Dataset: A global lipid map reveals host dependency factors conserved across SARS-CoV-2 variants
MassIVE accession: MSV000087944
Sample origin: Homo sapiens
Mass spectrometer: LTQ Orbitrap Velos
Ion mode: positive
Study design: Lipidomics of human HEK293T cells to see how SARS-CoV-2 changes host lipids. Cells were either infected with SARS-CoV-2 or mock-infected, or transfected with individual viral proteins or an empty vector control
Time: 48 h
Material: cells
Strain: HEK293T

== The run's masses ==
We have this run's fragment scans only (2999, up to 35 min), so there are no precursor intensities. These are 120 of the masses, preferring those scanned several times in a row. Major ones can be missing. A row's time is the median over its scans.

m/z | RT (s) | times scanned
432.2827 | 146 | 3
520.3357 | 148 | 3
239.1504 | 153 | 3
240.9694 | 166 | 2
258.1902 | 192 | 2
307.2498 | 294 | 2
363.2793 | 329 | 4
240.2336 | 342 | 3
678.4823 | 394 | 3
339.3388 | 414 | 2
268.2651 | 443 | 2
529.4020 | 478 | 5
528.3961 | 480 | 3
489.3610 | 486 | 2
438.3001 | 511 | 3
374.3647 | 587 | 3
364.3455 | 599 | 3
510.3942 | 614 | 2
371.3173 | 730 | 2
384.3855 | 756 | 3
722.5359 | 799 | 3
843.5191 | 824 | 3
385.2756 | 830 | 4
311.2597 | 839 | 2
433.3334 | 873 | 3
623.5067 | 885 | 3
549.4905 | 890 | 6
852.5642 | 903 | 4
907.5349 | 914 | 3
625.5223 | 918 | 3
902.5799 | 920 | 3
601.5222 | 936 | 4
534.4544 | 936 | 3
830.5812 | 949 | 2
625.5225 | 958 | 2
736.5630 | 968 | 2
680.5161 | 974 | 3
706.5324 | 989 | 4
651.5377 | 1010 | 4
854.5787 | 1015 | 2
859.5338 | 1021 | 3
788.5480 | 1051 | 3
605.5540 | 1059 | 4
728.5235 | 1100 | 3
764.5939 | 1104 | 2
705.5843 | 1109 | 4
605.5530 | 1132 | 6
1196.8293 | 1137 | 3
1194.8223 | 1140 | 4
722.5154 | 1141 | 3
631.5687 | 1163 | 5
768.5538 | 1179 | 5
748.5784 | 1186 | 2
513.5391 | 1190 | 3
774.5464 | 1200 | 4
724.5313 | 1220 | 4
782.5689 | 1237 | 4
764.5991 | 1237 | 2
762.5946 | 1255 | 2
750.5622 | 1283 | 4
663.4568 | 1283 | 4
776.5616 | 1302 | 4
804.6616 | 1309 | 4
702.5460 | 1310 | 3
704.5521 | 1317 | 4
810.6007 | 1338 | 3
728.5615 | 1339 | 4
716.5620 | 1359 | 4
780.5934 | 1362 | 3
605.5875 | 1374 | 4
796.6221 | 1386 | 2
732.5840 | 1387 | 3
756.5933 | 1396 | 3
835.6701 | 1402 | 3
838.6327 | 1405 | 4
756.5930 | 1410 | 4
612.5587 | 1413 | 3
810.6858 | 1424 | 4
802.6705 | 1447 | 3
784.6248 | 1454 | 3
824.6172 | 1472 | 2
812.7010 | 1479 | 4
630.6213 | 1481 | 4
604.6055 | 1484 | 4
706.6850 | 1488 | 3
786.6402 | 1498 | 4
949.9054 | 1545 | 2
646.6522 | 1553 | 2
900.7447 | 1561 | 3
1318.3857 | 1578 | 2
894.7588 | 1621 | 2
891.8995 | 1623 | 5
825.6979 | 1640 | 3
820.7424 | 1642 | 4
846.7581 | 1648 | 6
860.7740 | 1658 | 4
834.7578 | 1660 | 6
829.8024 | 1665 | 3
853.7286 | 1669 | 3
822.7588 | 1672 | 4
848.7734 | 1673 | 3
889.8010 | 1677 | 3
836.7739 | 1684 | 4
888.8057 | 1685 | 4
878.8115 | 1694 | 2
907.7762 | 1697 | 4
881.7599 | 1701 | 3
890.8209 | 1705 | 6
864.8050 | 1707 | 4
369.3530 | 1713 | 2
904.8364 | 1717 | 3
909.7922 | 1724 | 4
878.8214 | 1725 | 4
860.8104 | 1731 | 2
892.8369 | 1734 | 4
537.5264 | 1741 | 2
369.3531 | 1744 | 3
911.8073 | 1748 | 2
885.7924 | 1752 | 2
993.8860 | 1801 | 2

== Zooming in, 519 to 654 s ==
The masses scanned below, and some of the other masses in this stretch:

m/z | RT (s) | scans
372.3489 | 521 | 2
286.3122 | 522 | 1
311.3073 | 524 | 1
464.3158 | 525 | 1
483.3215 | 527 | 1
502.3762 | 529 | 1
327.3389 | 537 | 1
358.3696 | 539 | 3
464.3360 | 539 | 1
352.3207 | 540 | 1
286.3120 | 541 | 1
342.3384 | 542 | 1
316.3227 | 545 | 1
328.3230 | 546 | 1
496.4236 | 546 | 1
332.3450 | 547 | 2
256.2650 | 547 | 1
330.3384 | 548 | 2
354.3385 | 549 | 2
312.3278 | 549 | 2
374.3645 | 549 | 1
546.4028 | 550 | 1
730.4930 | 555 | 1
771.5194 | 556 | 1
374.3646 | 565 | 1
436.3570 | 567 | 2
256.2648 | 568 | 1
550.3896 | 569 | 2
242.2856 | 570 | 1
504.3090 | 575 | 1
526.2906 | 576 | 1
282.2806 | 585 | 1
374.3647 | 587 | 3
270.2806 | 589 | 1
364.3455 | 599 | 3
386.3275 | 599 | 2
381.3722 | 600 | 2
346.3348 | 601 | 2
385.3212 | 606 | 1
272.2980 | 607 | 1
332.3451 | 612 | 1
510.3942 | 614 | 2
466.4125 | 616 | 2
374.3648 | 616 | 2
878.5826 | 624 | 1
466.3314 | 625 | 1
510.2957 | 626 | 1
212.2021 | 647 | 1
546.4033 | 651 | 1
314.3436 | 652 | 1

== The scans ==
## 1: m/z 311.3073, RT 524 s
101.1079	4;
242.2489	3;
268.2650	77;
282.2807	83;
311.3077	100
Ion C19H39N2O+, likely [M+H]+ of C19H38N2O; structure open. Estimated probability 0.85.
Peaks:
311.3077: C19H39N2O+ precursor
282.2807: C18H36NO+ (CH3N lost)
268.2650: C17H34NO+ (C2H5N lost)
101.1079: C5H13N2+

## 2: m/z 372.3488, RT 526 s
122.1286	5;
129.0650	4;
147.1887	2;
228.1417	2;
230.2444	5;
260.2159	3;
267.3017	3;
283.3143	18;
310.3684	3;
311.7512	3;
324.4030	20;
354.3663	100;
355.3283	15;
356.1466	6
Composition C22H46NO3+; not identified further. This scan alone may not settle the call. Much of the strong signal is not assigned to this ion.

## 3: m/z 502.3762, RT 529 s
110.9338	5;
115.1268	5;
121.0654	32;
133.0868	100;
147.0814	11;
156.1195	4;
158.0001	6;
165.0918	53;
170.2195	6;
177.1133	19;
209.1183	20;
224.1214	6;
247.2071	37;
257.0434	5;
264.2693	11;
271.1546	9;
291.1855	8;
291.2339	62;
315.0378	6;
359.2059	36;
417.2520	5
Tentatively CCCCCCCCCc1ccc(OCCOCCOCCOCCOCCOCCO)cc1 or a related isomer (C27H48O7, [M+NH4]+). Estimated probability 0.51. Likely class: Benzene and substituted derivatives.
Peaks:
271.1546: C14H23O5+
264.2693: C18H34N+
247.2071: C17H27O+
209.1183: C12H17O3+
165.0918: C10H13O2+
147.0814: C10H11O+
121.0654: C8H9O+
Chance of each structure for C27H48O7 [M+NH4]+:
CCCCCCCCCc1ccc(OCCOCCOCCOCCOCCOCCO)cc1 0.37
CCCCCCC(C)(C)c1ccc(OCCOCCOCCOCCOCCOCCO)cc1 0.29
CCC(C)CCC(CC)c1ccc(OCCOCCOCCOCCOCCOCCO)cc1 0.04
other 0.30

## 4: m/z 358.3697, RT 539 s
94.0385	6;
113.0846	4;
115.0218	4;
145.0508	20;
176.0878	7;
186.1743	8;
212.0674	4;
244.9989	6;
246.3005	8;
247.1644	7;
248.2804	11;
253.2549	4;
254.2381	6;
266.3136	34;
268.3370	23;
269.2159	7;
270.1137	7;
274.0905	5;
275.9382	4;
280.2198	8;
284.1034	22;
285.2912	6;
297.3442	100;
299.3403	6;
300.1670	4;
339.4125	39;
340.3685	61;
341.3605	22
Ion formula probably C22H48NO2+. Much of the strong signal is not assigned to this ion.

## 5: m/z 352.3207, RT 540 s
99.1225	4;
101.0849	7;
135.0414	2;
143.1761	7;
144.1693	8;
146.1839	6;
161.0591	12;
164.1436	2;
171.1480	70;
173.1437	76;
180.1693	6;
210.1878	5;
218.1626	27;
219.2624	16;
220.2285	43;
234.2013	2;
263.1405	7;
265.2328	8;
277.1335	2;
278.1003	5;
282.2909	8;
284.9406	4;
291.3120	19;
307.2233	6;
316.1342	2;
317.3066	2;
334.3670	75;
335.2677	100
Ion formula probably C20H43NNaO2+. Another ion of the same compound would help confirm this. Much of the strong signal is not assigned to this ion.

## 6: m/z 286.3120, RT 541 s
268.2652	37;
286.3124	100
Ion formula probably C18H40NO+. This scan alone may not settle the call.

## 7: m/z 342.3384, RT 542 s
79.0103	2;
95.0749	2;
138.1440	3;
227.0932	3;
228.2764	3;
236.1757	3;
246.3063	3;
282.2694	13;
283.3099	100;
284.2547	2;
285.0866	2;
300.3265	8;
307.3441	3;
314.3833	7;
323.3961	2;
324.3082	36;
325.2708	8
Ion formula probably C21H44NO2+. Much of the strong signal is not assigned to this ion.

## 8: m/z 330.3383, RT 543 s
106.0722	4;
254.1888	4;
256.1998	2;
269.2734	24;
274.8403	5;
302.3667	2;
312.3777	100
Ion formula probably C20H44NO2+. Much of the strong signal is not assigned to this ion.

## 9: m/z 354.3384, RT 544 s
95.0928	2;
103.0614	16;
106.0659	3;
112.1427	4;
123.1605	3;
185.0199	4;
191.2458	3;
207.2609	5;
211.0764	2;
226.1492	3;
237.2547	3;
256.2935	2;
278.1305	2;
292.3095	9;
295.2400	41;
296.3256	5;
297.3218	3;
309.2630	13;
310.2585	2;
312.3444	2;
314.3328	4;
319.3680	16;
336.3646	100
Ion formula probably C22H44NO2+. This scan alone may not settle the call. Much of the strong signal is not assigned to this ion.

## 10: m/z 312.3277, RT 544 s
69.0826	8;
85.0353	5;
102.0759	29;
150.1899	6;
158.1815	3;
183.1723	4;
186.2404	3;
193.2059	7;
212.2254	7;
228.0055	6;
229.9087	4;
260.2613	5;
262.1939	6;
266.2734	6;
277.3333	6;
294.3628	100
Ion formula probably C20H42NO+. This scan alone may not settle the call. Much of the strong signal is not assigned to this ion.

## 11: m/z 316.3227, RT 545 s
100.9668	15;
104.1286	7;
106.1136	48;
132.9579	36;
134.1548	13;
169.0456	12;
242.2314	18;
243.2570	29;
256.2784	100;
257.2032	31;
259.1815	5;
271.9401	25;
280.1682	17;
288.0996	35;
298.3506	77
Composition C19H42NO2+; not identified further. Much of the strong signal is not assigned to this ion.

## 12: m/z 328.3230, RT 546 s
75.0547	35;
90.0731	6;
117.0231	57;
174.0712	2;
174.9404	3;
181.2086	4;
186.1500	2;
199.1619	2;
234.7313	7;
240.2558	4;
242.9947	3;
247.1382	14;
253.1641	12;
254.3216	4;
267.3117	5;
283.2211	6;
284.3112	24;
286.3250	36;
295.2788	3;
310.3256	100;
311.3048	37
Ion formula probably C20H42NO2+. Much of the strong signal is not assigned to this ion.

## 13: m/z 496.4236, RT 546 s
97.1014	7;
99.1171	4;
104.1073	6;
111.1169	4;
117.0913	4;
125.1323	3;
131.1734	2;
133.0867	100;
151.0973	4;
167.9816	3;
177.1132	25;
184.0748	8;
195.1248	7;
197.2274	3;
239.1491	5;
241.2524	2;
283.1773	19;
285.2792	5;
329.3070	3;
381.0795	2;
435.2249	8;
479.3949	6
Tentatively 3,6,9,12,15,18-Hexaoxadotriacontan-1-ol, CCCCCCCCCCCCCCOCCOCCOCCOCCOCCOCCO or a related isomer (C26H54O7, [M+NH4]+). Estimated probability 0.50.
Peaks:
479.3949: C26H55O7+ (NH3 lost)
283.1773: C12H27O7+
117.0913: C6H13O2+
111.1169: C8H15+
97.1014: C7H13+
Chance of each structure for C26H54O7 [M+NH4]+:
3,6,9,12,15,18-Hexaoxadotriacontan-1-ol, CCCCCCCCCCCCCCOCCOCCOCCOCCOCCOCCO 0.41
CCCCCCCCCCCCC(C)OCCOCCOCCOCCOCCOCCO (in silico) 0.07
other 0.52

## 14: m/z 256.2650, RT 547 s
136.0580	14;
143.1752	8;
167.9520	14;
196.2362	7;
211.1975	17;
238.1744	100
Ion formula probably C16H34NO+. This scan alone may not settle the call. Much of the strong signal is not assigned to this ion.

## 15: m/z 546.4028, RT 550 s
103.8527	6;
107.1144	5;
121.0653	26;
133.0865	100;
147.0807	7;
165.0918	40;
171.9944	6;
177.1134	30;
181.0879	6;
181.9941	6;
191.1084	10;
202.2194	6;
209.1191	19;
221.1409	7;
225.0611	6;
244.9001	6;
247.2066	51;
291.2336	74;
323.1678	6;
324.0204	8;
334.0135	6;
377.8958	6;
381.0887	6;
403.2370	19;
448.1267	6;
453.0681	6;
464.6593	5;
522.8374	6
Tentatively CCCCCCCCCc1ccc(OCCOCCOCCOCCOCCOCCOCCO)cc1 or a related isomer (C29H52O8, [M+NH4]+). Estimated probability 0.51.
Peaks:
291.2336: C19H31O2+
247.2066: C17H27O+
225.0611: C7H13O8+
209.1191: C12H17O3+
191.1084: C12H15O2+
181.9941: C3H4NO8+
165.0918: C10H13O2+
147.0807: C10H11O+
121.0653: C8H9O+
Chance of each structure for C29H52O8 [M+NH4]+:
CCCCCCCCCc1ccc(OCCOCCOCCOCCOCCOCCOCCO)cc1 0.21
CCCCCCC(C)(C)c1ccc(OCCOCCOCCOCCOCCOCCOCCO)cc1 0.17
other 0.62

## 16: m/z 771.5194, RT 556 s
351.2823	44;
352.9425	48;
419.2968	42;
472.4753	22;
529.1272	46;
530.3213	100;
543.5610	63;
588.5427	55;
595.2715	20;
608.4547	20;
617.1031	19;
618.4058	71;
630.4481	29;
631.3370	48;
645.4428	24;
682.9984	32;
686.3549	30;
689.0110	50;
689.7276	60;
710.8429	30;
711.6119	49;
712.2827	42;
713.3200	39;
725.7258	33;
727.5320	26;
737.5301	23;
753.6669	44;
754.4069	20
Precursor loses H2S to 737.5301, CO2 to 727.5320.

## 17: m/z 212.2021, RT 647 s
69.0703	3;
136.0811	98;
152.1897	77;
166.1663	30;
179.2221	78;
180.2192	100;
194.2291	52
Ion formula probably C13H26NO+. Much of the strong signal is not assigned to this ion.

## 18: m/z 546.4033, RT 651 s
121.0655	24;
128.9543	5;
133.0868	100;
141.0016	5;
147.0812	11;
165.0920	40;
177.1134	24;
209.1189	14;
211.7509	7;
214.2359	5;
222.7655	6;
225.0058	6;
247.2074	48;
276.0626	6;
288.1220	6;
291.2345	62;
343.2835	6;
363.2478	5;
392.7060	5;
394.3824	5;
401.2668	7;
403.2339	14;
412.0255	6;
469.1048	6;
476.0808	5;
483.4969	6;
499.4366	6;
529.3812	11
Tentatively CCCCCCCCCc1ccc(OCCOCCOCCOCCOCCOCCOCCO)cc1 or a related isomer (C29H52O8, [M+NH4]+). Estimated probability 0.50.
Peaks:
403.2339: C20H35O8+
291.2345: C19H31O2+
247.2074: C17H27O+
209.1189: C12H17O3+
165.0920: C10H13O2+
147.0812: C10H11O+
121.0655: C8H9O+
Chance of each structure for C29H52O8 [M+NH4]+:
CCCCCCCCCc1ccc(OCCOCCOCCOCCOCCOCCOCCO)cc1 0.21
CCCCCCC(C)(C)c1ccc(OCCOCCOCCOCCOCCOCCOCCO)cc1 0.17
other 0.62

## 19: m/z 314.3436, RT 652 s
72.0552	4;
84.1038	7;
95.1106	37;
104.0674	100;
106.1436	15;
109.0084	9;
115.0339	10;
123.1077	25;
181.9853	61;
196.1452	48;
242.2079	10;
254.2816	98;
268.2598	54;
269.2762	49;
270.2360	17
Ion formula probably C20H44NO+. This scan alone may not settle the call. Much of the strong signal is not assigned to this ion.

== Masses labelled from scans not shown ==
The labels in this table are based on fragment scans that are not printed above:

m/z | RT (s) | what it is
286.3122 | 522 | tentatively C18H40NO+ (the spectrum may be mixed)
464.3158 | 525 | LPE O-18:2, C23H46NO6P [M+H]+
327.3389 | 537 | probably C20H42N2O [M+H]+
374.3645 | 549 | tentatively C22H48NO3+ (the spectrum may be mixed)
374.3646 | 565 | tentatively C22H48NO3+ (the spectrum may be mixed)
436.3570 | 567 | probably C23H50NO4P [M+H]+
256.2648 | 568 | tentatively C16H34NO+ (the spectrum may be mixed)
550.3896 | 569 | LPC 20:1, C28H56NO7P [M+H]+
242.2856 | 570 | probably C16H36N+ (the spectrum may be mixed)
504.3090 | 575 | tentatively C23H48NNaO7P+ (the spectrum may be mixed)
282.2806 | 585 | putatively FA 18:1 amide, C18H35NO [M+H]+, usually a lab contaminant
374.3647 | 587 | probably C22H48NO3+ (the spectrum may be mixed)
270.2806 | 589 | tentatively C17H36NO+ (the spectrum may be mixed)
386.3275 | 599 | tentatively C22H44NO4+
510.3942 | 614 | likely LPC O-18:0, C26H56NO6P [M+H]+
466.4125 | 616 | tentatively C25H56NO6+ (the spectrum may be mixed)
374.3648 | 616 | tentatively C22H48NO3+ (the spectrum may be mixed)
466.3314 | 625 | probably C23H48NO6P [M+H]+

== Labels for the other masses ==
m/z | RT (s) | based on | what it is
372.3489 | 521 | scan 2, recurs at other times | probably C22H46NO3+ (the spectrum may be mixed) (perhaps background, or a peak's tail)
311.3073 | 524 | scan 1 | probably C19H38N2O [M+H]+
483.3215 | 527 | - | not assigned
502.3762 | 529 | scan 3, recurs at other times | tentatively CCCCCCCCCc1ccc(OCCOCCOCCOCCOCCOCCO)cc1 or an isomer, C27H48O7 [M+NH4]+, usually a lab contaminant (perhaps background, or a peak's tail)
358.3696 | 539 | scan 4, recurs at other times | tentatively C22H48NO2+ (the spectrum may be mixed) (perhaps background, or a peak's tail)
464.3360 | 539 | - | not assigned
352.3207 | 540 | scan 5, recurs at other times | tentatively C20H43NNaO2+ (the spectrum may be mixed) (perhaps background, or a peak's tail)
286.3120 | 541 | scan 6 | tentatively C18H40NO+
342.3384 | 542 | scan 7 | tentatively C21H44NO2+ (the spectrum may be mixed)
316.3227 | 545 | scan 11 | probably C19H42NO2+ (the spectrum may be mixed)
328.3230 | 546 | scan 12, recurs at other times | tentatively C20H42NO2+ (the spectrum may be mixed) (perhaps background, or a peak's tail)
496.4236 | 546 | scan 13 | tentatively 3,6,9,12,15,18-Hexaoxadotriacontan-1-ol or an isomer, C26H54O7 [M+NH4]+, usually a lab contaminant
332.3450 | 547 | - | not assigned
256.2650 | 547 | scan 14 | tentatively C16H34NO+ (the spectrum may be mixed)
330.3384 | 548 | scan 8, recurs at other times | tentatively C20H44NO2+ (the spectrum may be mixed) (perhaps background, or a peak's tail)
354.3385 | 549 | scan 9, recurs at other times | tentatively C22H44NO2+ (the spectrum may be mixed) (perhaps background, or a peak's tail)
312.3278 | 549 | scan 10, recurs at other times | tentatively C20H42NO+ (the spectrum may be mixed) (perhaps background, or a peak's tail)
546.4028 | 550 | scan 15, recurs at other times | tentatively CCCCCCCCCc1ccc(OCCOCCOCCOCCOCCOCCOCCO)cc1 or an isomer, C29H52O8 [M+NH4]+, usually a lab contaminant (perhaps background, or a peak's tail)
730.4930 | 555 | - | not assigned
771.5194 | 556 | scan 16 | not assigned
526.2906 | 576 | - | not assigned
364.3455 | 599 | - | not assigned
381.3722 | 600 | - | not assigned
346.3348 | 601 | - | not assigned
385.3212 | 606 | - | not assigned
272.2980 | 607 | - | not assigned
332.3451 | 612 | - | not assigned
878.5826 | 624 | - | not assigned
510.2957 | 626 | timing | probably [M+2Na-H]+ of the molecule that gives 466.3314 (C23H48NO6P)
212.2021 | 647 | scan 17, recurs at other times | tentatively C13H26NO+ (the spectrum may be mixed) (perhaps background, or a peak's tail)
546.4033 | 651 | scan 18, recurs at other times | tentatively CCCCCCCCCc1ccc(OCCOCCOCCOCCOCCOCCOCCO)cc1 or an isomer, C29H52O8 [M+NH4]+, usually a lab contaminant (perhaps background, or a peak's tail)
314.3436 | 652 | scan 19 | tentatively C20H44NO+ (the spectrum may be mixed)

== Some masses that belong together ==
- At 625 s, 2 masses probably come from one molecule, C23H48NO6P: 466.3314 [M+H]+ and 510.2957 [M+2Na-H]+.